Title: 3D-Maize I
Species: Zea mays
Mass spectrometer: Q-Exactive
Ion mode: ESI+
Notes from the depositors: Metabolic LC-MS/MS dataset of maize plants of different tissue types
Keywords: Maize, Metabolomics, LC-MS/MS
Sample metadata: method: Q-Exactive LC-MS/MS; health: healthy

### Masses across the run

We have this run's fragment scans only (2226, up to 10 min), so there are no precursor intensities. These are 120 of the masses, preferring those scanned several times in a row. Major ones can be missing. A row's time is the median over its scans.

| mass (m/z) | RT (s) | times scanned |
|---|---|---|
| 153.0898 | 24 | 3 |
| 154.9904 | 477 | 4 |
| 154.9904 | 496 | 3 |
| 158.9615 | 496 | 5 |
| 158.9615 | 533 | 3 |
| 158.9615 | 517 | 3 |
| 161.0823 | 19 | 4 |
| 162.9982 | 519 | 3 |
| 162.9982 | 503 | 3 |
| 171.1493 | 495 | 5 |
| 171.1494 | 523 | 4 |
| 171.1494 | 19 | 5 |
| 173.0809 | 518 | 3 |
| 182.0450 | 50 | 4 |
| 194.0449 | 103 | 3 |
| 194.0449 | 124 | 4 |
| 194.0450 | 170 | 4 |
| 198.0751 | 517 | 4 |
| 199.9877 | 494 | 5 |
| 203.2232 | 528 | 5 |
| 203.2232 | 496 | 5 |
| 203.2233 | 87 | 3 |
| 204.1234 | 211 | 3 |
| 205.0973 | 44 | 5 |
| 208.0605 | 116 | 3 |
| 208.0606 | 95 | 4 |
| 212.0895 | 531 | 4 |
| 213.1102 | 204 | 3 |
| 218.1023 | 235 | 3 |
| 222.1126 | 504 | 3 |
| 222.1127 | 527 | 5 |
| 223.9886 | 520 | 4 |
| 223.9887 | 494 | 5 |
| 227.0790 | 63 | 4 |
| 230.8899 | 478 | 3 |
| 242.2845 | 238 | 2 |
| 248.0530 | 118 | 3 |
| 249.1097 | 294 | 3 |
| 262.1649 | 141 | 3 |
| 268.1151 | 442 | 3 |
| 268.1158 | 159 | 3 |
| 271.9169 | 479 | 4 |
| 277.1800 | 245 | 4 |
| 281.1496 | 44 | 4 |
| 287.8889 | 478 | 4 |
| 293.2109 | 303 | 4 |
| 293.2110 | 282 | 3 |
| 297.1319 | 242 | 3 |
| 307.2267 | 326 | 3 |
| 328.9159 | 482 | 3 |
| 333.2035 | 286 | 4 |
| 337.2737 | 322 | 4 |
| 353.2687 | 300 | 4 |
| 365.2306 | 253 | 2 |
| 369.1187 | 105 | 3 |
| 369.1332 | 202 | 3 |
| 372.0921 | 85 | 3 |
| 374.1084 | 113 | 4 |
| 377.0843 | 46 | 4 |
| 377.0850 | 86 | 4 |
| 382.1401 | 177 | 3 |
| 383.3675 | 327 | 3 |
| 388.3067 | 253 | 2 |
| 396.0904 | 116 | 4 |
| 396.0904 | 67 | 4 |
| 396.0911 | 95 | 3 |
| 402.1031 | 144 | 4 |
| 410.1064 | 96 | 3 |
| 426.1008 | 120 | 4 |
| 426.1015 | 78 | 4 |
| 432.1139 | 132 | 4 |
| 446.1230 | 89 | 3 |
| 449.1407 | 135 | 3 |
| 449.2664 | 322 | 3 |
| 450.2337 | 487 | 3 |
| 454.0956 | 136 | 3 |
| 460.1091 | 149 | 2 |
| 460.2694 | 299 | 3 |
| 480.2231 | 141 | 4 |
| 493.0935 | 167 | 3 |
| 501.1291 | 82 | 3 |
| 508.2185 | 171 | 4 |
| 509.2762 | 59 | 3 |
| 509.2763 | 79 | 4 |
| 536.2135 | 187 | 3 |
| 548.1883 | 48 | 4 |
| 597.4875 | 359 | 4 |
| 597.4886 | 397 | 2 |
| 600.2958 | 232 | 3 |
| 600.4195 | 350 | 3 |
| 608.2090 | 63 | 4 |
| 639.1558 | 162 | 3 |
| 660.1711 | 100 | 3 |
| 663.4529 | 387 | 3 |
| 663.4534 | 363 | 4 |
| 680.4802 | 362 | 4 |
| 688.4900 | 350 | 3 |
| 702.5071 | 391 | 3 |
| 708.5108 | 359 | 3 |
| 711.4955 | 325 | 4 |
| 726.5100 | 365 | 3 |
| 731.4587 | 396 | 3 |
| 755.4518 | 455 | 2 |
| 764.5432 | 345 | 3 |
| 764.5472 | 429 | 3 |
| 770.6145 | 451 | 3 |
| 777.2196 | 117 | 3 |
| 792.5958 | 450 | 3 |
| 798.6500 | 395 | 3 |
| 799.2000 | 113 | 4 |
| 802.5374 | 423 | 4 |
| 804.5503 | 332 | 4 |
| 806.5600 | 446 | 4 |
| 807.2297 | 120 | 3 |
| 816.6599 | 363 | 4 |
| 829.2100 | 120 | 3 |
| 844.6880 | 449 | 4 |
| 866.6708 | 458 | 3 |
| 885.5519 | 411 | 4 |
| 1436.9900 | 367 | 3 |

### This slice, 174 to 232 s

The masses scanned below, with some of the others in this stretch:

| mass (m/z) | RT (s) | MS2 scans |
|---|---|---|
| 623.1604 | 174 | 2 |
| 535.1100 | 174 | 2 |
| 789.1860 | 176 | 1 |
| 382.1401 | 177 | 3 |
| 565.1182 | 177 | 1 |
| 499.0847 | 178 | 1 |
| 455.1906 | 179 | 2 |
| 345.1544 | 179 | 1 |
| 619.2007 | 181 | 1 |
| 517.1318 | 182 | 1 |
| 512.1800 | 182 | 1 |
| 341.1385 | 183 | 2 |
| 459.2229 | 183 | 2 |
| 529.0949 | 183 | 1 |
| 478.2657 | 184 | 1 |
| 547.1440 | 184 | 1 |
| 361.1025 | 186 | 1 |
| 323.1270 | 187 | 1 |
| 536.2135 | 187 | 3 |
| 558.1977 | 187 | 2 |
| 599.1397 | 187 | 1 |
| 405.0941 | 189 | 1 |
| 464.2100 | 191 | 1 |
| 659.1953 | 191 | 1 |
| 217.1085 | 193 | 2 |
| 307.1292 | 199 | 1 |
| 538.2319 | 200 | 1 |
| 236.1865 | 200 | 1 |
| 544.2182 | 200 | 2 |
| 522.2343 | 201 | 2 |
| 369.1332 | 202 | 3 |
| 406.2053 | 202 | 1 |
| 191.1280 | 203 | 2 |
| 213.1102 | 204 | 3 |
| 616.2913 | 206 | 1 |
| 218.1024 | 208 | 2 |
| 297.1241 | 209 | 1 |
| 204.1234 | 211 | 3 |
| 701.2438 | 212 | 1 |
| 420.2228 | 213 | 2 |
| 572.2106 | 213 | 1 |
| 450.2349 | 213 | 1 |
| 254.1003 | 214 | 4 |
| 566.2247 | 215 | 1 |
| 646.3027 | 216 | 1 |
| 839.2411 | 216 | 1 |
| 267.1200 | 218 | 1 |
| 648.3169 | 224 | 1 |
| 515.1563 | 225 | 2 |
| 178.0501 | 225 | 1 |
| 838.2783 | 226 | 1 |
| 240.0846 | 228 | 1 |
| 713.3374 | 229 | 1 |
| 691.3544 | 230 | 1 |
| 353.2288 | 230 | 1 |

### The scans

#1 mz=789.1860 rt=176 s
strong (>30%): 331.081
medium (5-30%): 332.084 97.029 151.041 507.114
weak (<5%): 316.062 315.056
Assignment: Ion C36H37O20+, likely [M+H]+ of C36H36O20; structure open. Estimated probability 0.76.
Assigned peaks: 97.029 C5H5O2+; 331.081 C17H15O7+; 507.114 C23H23O13+

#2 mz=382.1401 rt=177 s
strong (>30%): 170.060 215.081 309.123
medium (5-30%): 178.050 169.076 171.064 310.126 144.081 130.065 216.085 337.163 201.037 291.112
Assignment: Ion C20H20N3O5+, likely [M+H]+ of C20H19N3O5; structure open. Estimated probability 0.75.
Assigned peaks: 130.065 C9H8N+; 144.081 C10H10N+; 169.076 C11H9N2+; 170.060 C11H8NO+; 178.050 C9H8NO3+; 215.081 C12H11N2O2+ (loss of C8H9NO3); 309.123 C18H17N2O3+ (loss of C2H3NO2)

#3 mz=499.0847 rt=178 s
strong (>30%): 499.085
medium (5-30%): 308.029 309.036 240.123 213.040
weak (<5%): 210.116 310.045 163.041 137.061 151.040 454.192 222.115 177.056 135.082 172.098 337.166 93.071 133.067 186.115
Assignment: Ion C22H20NaO12+, likely [M+Na]+ of C22H20O12; structure open.

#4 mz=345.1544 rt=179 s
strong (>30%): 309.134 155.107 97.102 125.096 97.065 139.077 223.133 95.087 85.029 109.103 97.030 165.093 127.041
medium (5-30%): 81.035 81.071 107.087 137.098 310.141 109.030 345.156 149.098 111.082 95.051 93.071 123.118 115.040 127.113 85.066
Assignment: Mass differences fit 2 H2O to 309.134. By mass alone: 155.107 C9H15O2+, 125.096 C8H13O+, 97.102 C7H13+, 97.065 C6H9O+, 85.029 C4H5O2+.

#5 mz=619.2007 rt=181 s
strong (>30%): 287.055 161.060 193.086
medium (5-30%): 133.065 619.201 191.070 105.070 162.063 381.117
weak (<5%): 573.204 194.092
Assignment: Ion C28H36NaO14+, likely [M+Na]+ of C28H36O14; structure open. This ion alone may not settle the call. Estimated probability 0.87.
Assigned peaks: 105.070 C8H9+; 133.065 C9H9O+; 161.060 C10H9O2+; 191.070 C11H11O3+; 193.086 C11H13O3+; 287.055 C15H11O6+; 381.117 C16H22NaO9+; 619.201 precursor

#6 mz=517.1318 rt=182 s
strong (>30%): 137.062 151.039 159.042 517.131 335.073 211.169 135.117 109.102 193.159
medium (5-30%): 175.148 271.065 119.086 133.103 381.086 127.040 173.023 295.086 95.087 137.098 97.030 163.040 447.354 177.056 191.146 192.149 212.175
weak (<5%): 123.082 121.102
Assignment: Ion formula probably C23H26NaO12+. Estimated probability 0.88.
Assigned peaks: 109.102 C8H13+; 119.086 C9H11+; 121.102 C9H13+; 135.117 C10H15+; 151.039 C8H7O3+; 159.042 C8H8NaO2+; 163.040 C9H7O3+; 175.148 C13H19+; 193.159 C13H21O+; 517.131 precursor

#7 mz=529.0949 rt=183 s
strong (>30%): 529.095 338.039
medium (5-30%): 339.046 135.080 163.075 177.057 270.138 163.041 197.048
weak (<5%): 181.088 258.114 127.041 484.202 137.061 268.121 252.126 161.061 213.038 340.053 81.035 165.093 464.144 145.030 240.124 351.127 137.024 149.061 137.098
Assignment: Ion C23H22NaO13+, likely [M+Na]+ of C23H22O13; structure open. A better scan would help confirm this. Estimated probability 0.92.
Assigned peaks: 81.035 C5H5O+; 135.080 C9H11O+; 137.024 C7H5O3+; 137.061 C8H9O2+; 161.061 C10H9O2+; 163.075 C10H11O2+; 213.038 C7H10NaO6+; 338.039 C16H11NaO7+•; 529.095 precursor

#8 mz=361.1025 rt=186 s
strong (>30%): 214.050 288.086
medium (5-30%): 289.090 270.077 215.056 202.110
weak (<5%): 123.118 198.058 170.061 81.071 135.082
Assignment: Ion formula probably C17H17N2O7+. Estimated probability 0.81.
Assigned peaks: 214.050 C12H8NO3+ (loss of C5H9NO4); 270.077 C15H12NO4+ (loss of C2H5NO3); 288.086 C15H14NO5+ (loss of C2H3NO2)

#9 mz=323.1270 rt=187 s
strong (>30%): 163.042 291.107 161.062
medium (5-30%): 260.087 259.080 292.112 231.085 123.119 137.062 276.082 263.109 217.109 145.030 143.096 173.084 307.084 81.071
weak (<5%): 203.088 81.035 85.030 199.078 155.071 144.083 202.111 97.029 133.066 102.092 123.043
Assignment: Ion formula probably C20H19O4+. A better scan would help confirm this. Some main peaks are unassigned, so the spectrum may be mixed.

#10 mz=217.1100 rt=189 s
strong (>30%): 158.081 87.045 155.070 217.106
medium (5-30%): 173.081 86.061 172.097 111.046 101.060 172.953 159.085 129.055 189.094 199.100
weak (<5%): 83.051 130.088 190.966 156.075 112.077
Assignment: By mass alone: 86.061 C4H8NO+.

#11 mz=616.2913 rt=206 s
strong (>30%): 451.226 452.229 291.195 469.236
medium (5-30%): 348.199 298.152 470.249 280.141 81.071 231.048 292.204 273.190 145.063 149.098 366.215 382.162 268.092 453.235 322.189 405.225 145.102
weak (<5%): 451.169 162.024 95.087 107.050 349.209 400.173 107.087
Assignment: Ion formula probably C28H46N3O10S+. This ion alone may not settle the call. Estimated probability 0.62.
Assigned peaks: 95.087 C7H11+; 145.102 C11H13+; 268.092 C15H14N3S+; 273.190 C15H29O2S+; 280.141 C11H22NO7+; 292.204 C16H26N3O2+; 298.152 C18H22N2S+•; 382.162 C17H24N3O7+; 469.236 C26H33N2O6+; 470.249 C26H36N3O3S+

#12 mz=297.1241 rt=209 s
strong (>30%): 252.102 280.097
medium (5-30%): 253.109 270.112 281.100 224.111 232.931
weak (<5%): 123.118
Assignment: Ion C17H17N2O3+, likely [M+H]+ of C17H16N2O3; structure open. Estimated probability 0.86.
Assigned peaks: 252.102 C16H14NO2+ (loss of CH3NO); 270.112 C16H16NO3+ (loss of HCN); 280.097 C17H14NO3+ (loss of NH3)

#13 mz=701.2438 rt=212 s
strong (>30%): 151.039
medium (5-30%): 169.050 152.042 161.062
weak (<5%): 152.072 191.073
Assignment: Ion formula probably C35H41O15+. Estimated probability 0.80.
Assigned peaks: 151.039 C8H7O3+; 169.050 C8H9O4+

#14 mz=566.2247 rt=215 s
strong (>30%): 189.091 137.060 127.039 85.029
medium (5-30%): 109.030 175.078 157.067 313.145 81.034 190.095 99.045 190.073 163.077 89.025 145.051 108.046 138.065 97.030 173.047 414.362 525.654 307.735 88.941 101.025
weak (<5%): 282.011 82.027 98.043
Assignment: By mass alone: 145.051 C7H5N4+, 127.039 C6H7O3+, 85.029 C4H5O2+, 81.034 C5H5O+.

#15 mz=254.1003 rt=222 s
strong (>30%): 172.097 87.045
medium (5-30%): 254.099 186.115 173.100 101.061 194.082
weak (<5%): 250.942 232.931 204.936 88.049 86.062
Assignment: Ion C10H17NNaO5+, likely [M+Na]+ of C10H17NO5; structure open. This ion alone may not settle the call. Estimated probability 0.91.
Assigned peaks: 87.045 C4H7O2+ (loss of C6H10NNaO3); 172.097 C8H14NO3+ (loss of C2H3NaO2); 194.082 C10H12NO3+; 254.099 precursor

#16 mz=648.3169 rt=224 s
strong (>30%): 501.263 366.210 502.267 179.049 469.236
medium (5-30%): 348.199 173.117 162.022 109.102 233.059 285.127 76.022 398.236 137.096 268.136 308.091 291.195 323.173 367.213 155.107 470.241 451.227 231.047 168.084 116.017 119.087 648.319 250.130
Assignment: By mass alone: 155.107 C9H15O2+, 137.096 C9H13O+, 109.102 C8H13+.

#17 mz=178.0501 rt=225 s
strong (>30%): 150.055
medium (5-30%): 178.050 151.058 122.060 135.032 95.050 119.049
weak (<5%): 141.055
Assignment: Ion formula C9H8NO3+; adduct and structure open. Estimated probability 1.00.
Assigned peaks: 95.050 C6H7O+ (loss of C3HNO2); 119.049 C8H7O+ (loss of CHNO2); 122.060 C7H8NO+ (loss of C2O2); 150.055 C8H8NO2+ (loss of CO); 178.050 precursor

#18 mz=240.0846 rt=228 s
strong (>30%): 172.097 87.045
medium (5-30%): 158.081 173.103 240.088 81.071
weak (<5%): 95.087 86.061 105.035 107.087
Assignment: Ion C9H15NNaO5+, likely [M+Na]+ of C9H15NO5; structure open. This ion alone may not settle the call. Estimated probability 0.92.
Assigned peaks: 86.061 C4H8NO+ (loss of C5H7NaO4); 87.045 C4H7O2+ (loss of C5H8NNaO3); 95.087 C7H11+ (loss of C2H4NNaO5); 105.035 C7H5O+; 158.081 C7H12NO3+ (loss of C2H3NaO2); 172.097 C8H14NO3+ (loss of CHNaO2)

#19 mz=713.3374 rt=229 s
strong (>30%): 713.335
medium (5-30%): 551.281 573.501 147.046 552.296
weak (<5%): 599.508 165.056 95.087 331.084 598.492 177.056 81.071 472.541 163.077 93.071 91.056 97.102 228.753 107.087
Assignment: Ion formula C33H54NaO15+; adduct and structure open. This ion alone may not settle the call.

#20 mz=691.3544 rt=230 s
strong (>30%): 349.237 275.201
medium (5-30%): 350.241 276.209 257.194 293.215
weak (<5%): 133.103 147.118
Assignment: Ion formula probably C33H55O15+. This ion alone may not settle the call. Estimated probability 0.56.
Assigned peaks: 275.201 C18H27O2+; 276.209 C18H28O2+•; 349.237 C21H33O4+

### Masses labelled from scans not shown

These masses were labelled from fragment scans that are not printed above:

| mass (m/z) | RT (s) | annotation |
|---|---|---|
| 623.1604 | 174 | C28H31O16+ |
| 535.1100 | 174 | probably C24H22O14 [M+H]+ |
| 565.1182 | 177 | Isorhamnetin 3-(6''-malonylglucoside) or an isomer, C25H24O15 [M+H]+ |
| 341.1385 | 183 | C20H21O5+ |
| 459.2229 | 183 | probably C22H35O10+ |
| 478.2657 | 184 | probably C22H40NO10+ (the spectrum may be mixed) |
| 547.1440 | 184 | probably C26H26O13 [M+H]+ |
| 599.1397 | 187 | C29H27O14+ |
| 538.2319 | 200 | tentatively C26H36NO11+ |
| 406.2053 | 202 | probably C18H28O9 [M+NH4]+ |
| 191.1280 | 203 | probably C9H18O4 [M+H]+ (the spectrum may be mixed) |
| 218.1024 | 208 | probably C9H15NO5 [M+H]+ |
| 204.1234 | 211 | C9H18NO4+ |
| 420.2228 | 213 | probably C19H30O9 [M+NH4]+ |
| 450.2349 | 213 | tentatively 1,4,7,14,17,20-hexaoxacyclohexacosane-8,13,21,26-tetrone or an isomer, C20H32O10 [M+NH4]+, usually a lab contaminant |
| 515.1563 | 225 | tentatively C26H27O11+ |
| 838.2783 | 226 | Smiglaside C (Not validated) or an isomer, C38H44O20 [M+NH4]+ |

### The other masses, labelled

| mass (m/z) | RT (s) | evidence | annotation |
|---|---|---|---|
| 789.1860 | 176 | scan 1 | probably C36H36O20 [M+H]+ |
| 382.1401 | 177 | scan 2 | probably C20H19N3O5 [M+H]+ |
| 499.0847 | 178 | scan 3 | probably C22H20O12 [M+Na]+ |
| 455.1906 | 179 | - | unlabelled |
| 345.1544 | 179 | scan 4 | unlabelled |
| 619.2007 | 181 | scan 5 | probably C28H36O14 [M+Na]+ |
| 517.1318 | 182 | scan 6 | tentatively C23H26NaO12+ |
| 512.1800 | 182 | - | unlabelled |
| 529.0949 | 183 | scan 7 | probably C23H22O13 [M+Na]+ |
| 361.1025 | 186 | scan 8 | tentatively C17H17N2O7+ |
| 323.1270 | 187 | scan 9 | tentatively C20H19O4+ (the spectrum may be mixed) |
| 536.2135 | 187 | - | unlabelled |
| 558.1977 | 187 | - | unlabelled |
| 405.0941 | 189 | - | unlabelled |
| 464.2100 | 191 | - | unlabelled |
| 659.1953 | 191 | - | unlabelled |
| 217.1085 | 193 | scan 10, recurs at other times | unlabelled (perhaps background, or a peak's tail) |
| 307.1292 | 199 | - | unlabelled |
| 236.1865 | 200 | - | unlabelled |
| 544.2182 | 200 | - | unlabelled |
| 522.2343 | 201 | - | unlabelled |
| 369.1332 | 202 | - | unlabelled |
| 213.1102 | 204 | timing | probably [M+Na]+ of the molecule that gives 191.1280 (C9H18O4) |
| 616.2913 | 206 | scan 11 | tentatively C28H46N3O10S+ |
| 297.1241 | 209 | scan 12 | probably C17H16N2O3 [M+H]+ |
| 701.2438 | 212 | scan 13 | tentatively C35H41O15+ |
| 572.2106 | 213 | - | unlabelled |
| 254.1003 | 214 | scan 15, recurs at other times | probably C10H17NO5 [M+Na]+ (perhaps background, or a peak's tail) |
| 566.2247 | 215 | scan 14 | unlabelled |
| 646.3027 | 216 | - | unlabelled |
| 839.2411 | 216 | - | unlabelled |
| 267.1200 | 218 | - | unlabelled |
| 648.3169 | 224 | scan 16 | unlabelled |
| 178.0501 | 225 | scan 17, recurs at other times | C9H8NO3+ (perhaps background, or a peak's tail) |
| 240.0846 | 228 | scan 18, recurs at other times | probably C9H15NO5 [M+Na]+ (perhaps background, or a peak's tail) |
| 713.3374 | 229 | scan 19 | probably C33H54NaO15+ |
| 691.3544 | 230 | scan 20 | tentatively C33H55O15+ |
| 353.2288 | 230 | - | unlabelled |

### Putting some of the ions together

- At 203 s, 2 masses probably come from one molecule, C9H18O4: 191.1280 [M+H]+ and 213.1102 [M+Na]+.